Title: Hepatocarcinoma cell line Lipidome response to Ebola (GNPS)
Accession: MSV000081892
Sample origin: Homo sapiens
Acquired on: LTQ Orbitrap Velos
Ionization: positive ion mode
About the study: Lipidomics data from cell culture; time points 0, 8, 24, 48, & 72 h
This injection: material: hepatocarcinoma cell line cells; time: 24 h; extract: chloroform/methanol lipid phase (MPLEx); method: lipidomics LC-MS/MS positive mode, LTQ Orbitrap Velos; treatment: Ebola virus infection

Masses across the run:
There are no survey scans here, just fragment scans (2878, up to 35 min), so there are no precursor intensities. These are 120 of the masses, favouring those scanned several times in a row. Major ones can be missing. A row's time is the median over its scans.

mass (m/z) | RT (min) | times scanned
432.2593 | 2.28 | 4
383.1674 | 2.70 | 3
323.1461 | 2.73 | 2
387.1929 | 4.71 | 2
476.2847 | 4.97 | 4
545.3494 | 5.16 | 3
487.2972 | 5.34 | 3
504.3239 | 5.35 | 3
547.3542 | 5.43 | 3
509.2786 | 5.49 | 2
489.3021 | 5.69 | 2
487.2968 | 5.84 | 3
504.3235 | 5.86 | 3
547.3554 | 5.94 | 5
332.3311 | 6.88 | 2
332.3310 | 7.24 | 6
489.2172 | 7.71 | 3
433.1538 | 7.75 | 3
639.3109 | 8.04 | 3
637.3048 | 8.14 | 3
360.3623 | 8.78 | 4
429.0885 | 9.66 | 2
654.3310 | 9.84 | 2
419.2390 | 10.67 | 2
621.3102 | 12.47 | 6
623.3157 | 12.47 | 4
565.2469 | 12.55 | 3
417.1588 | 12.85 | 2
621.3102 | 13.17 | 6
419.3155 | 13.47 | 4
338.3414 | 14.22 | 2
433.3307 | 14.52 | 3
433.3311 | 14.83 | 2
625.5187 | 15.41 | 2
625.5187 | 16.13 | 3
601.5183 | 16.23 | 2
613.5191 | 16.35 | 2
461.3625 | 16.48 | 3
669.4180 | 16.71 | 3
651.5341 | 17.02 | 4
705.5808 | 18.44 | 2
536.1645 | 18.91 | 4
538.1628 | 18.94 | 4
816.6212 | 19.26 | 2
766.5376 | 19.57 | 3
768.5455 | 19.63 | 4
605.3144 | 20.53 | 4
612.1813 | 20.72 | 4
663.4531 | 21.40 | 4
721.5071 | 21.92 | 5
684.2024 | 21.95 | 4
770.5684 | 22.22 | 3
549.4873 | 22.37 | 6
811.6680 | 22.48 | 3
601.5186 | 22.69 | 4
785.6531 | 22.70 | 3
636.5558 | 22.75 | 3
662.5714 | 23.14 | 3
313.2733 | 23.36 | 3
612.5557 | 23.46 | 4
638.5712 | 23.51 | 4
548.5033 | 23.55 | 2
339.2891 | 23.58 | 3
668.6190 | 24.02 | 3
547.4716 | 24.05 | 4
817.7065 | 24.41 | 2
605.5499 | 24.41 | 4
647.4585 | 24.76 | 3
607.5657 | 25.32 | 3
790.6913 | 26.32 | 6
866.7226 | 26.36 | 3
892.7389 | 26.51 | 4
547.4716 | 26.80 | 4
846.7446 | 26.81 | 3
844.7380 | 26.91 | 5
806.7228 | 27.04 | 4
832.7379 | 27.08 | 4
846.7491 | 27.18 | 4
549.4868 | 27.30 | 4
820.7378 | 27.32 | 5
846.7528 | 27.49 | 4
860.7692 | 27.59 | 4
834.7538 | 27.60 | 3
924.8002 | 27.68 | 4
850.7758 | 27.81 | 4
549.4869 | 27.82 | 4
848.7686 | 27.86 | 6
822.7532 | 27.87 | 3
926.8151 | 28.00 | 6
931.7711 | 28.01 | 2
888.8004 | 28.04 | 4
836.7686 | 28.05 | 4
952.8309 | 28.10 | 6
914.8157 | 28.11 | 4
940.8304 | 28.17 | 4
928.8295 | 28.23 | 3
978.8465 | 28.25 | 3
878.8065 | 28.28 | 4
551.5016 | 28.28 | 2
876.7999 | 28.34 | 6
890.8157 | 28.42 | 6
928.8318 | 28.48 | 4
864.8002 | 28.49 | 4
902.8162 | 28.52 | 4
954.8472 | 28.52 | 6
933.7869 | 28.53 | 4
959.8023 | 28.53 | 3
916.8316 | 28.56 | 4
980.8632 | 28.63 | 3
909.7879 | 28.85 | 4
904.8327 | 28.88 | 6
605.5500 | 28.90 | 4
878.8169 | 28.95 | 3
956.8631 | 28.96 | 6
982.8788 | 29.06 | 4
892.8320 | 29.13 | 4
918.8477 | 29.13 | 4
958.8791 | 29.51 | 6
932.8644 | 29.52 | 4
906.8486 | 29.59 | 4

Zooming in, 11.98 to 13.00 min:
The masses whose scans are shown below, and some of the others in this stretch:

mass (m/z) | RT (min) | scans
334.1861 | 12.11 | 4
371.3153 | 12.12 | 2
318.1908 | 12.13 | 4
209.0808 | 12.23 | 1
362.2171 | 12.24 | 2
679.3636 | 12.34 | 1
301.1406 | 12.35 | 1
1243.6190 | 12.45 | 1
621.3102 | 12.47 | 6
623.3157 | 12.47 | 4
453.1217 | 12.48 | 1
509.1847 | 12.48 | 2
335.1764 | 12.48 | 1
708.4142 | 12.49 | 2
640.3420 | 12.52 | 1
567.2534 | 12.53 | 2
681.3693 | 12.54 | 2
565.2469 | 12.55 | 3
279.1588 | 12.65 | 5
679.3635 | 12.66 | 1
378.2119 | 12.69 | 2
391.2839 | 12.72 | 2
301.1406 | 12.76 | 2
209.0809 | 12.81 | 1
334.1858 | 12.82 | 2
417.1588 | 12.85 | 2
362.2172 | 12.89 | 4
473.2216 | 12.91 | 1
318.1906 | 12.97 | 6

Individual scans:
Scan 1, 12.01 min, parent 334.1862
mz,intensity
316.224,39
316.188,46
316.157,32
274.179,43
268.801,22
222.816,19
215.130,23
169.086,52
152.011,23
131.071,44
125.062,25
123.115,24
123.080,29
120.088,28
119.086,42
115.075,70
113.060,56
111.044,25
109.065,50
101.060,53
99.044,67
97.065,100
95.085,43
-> Tentative composition C15H28NO7+. This spectrum alone may not be enough to confirm it. Confidence 0.79.
Peak assignments: 95.085: C7H11+ | 97.065: C6H9O+ | 99.044: C5H7O2+ | 101.060: C5H9O2+ | 109.065: C7H9O+ | 111.044: C6H7O2+ | 113.060: C6H9O2+ | 115.075: C6H11O2+ | 119.086: C9H11+ | 123.080: C8H11O+ | 131.071: C6H11O3+ | 152.011: C7H4O4+• | 169.086: C9H13O3+ | 215.130: C14H17NO+•

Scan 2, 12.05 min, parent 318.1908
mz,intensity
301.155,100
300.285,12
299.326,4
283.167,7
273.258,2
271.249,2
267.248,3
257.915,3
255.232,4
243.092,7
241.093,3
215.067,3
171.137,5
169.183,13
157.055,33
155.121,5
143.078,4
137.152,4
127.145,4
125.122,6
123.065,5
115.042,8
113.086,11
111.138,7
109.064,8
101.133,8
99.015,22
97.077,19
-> The ion is C15H28NO6+. This scan alone may not settle the call.

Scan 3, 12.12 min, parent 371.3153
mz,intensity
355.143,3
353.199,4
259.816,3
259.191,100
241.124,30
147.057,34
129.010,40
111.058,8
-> [M+H]+ of C22H42O4; a weak lead is Di(2-ethylhexyl) adipate, CCCCC(CC)COC(=O)CCCCC(=O)OCC(CC)CCCC or something close to it. Much of the strong signal is not assigned to this ion.

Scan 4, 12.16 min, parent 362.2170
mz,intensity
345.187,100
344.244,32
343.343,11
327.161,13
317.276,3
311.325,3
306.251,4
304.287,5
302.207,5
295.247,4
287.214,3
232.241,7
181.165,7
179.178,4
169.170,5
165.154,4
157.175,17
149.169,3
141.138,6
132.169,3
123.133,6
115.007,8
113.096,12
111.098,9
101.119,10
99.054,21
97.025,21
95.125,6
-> The ion is C17H32NO7+. This scan alone may not settle the call.

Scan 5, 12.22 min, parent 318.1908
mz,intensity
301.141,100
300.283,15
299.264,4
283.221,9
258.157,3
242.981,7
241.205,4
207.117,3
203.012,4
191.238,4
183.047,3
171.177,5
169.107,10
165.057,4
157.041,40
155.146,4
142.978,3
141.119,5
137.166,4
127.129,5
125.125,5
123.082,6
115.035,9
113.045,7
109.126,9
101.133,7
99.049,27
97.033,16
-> The ion is C15H28NO6+. This scan alone may not settle the call. Much of the strong signal is not assigned to this ion.

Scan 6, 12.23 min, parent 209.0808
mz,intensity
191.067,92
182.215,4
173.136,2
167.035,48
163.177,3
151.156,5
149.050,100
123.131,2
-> Tentative composition C11H13O4+. This scan alone may not settle the call.

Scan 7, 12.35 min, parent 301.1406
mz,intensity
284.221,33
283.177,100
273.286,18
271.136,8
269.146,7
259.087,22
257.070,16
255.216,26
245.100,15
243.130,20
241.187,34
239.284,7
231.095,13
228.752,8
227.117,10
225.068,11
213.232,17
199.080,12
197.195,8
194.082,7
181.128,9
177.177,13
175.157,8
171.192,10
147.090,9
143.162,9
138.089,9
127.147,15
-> Tentative composition C16H22NaO4+. This scan alone may not settle the call. Much of the strong signal is not assigned to this ion.

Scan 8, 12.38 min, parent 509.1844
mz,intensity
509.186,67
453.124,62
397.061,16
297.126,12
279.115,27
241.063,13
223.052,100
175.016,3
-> Reads as metal adduct ion. Confidence 0.66.

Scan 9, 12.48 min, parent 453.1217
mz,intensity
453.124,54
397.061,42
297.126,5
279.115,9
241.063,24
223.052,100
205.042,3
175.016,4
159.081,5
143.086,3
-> Losses from the precursor: C4H8 to 397.061. Tentative formulas, best first: C21H27O7P2+ 0.27. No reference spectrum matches.

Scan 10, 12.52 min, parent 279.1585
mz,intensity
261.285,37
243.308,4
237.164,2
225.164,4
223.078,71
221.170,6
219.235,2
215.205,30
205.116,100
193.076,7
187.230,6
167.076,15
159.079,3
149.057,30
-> The ion is C16H23O4+. This scan alone may not settle the call. Much of the strong signal is not assigned to this ion.

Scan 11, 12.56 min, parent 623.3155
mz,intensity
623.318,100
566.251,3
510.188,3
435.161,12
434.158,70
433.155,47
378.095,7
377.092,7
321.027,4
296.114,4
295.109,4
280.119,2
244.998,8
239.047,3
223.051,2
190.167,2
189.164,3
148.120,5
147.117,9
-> Tentative composition C33H51O7P2+. What was isolated is the M+2 isotope of that ion.

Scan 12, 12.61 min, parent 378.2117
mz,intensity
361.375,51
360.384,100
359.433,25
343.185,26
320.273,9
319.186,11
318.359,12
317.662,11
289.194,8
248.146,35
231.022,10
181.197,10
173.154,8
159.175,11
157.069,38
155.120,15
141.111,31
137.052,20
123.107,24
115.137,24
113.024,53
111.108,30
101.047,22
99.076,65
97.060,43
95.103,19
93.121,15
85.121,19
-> Low-mass fragments fit 173.154 C10H21O2+, 159.175 C10H23O+. Formula: undetermined. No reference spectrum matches.

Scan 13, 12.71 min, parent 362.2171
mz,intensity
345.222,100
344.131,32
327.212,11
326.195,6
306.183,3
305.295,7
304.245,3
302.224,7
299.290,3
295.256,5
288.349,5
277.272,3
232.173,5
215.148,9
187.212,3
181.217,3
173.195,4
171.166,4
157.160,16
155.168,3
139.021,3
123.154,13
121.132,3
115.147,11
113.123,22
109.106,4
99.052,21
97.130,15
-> The ion is C17H32NO7+. This scan alone may not settle the call. Much of the strong signal is not assigned to this ion.

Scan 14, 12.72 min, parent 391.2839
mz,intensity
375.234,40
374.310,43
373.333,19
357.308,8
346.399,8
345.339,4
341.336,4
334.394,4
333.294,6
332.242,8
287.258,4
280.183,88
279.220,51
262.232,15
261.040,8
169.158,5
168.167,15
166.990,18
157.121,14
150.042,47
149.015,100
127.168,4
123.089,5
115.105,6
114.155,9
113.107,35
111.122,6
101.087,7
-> Tentative composition C24H39O4+. This scan alone may not settle the call. Much of the strong signal is not assigned to this ion.

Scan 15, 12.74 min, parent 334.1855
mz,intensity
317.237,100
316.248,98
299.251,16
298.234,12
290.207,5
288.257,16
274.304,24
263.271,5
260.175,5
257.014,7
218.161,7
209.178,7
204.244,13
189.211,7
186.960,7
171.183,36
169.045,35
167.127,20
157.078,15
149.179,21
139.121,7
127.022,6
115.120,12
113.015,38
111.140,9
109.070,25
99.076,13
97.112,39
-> The ion is C15H28NO7+. This scan alone may not settle the call. Much of the strong signal is not assigned to this ion.

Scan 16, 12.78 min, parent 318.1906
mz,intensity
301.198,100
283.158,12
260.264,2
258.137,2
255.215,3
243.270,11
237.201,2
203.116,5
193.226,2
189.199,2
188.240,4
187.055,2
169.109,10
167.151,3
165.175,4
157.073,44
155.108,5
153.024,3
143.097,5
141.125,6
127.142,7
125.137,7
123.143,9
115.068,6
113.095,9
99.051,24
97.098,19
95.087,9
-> The ion is C15H28NO6+. This scan alone may not settle the call. Much of the strong signal is not assigned to this ion.

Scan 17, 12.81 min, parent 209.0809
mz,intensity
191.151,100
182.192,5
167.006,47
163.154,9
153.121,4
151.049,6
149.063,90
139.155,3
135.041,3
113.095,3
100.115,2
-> Tentative composition C11H13O4+. This scan alone may not settle the call. Much of the strong signal is not assigned to this ion.

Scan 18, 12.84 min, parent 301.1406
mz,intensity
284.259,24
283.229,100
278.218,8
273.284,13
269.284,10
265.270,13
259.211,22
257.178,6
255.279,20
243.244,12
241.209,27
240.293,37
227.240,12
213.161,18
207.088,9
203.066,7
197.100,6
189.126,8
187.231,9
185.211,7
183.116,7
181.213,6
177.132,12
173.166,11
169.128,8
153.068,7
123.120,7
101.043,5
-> Tentative composition C16H22NaO4+. Much of the strong signal is not assigned to this ion.

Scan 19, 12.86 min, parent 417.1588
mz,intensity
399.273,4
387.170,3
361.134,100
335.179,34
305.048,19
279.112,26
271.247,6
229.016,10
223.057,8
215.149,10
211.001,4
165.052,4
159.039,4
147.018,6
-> [M+H]+ of C19H30O6P2; best candidate, uncertain: CC(C)(C)c1ccc(OP2OCC3(COP(O)OC3)CO2)c(C(C)(C)C)c1. This scan alone may not settle the call. Confidence 0.53.
Structure candidates for C19H30O6P2 [M+H]+, most likely first: 53% CC(C)(C)c1ccc(OP2OCC3(COP(O)OC3)CO2)c(C(C)(C)C)c1 | 47% not listed
Peak assignments: 279.112: C8H25O6P2+ | 335.179: C19H28O3P+ (loss of H3O3P) | 361.134: C16H27O5P2+ (loss of C3H4O)

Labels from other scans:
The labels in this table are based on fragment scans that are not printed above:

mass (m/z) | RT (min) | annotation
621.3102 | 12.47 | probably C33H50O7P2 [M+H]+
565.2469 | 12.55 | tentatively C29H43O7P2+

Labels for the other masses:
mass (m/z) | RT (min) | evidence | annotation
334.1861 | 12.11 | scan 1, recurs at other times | tentatively C15H28NO7+ (perhaps background, or a peak's tail)
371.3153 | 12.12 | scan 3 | tentatively Di(2-ethylhexyl) adipate or an isomer, C22H42O4 [M+H]+ (the spectrum may be mixed), usually a lab contaminant
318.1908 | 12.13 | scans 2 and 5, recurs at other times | probably C15H28NO6+ (perhaps background, or a peak's tail)
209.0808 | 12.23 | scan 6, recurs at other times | tentatively C11H13O4+ (perhaps background, or a peak's tail)
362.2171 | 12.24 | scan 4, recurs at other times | probably C17H32NO7+ (perhaps background, or a peak's tail)
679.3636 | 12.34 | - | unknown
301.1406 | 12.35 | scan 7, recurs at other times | tentatively C16H22NaO4+ (the spectrum may be mixed) (perhaps background, or a peak's tail)
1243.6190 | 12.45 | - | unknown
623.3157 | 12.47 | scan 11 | perhaps an isotope peak of C33H51O7P2+
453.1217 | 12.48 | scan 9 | unknown
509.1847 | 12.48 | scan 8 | probably a metal adduct ion
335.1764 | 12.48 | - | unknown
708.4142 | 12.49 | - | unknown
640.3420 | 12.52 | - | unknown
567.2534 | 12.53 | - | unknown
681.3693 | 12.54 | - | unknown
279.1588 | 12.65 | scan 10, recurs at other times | probably C16H23O4+ (the spectrum may be mixed) (perhaps background, or a peak's tail)
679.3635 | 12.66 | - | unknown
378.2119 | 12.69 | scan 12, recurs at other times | unknown (perhaps background, or a peak's tail)
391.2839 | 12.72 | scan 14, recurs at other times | tentatively C24H39O4+ (the spectrum may be mixed) (perhaps background, or a peak's tail)
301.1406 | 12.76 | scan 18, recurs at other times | tentatively C16H22NaO4+ (the spectrum may be mixed) (perhaps background, or a peak's tail)
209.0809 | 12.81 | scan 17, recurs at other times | tentatively C11H13O4+ (the spectrum may be mixed) (perhaps background, or a peak's tail)
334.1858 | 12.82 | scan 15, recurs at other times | probably C15H28NO7+ (the spectrum may be mixed) (perhaps background, or a peak's tail)
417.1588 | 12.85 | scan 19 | tentatively CC(C)(C)c1ccc(OP2OCC3(COP(O)OC3)CO2)c(C(C)(C)C)c1, C19H30O6P2 [M+H]+, usually a lab contaminant
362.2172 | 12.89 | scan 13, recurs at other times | probably C17H32NO7+ (the spectrum may be mixed) (perhaps background, or a peak's tail)
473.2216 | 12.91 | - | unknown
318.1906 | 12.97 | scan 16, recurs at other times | probably C15H28NO6+ (the spectrum may be mixed) (perhaps background, or a peak's tail)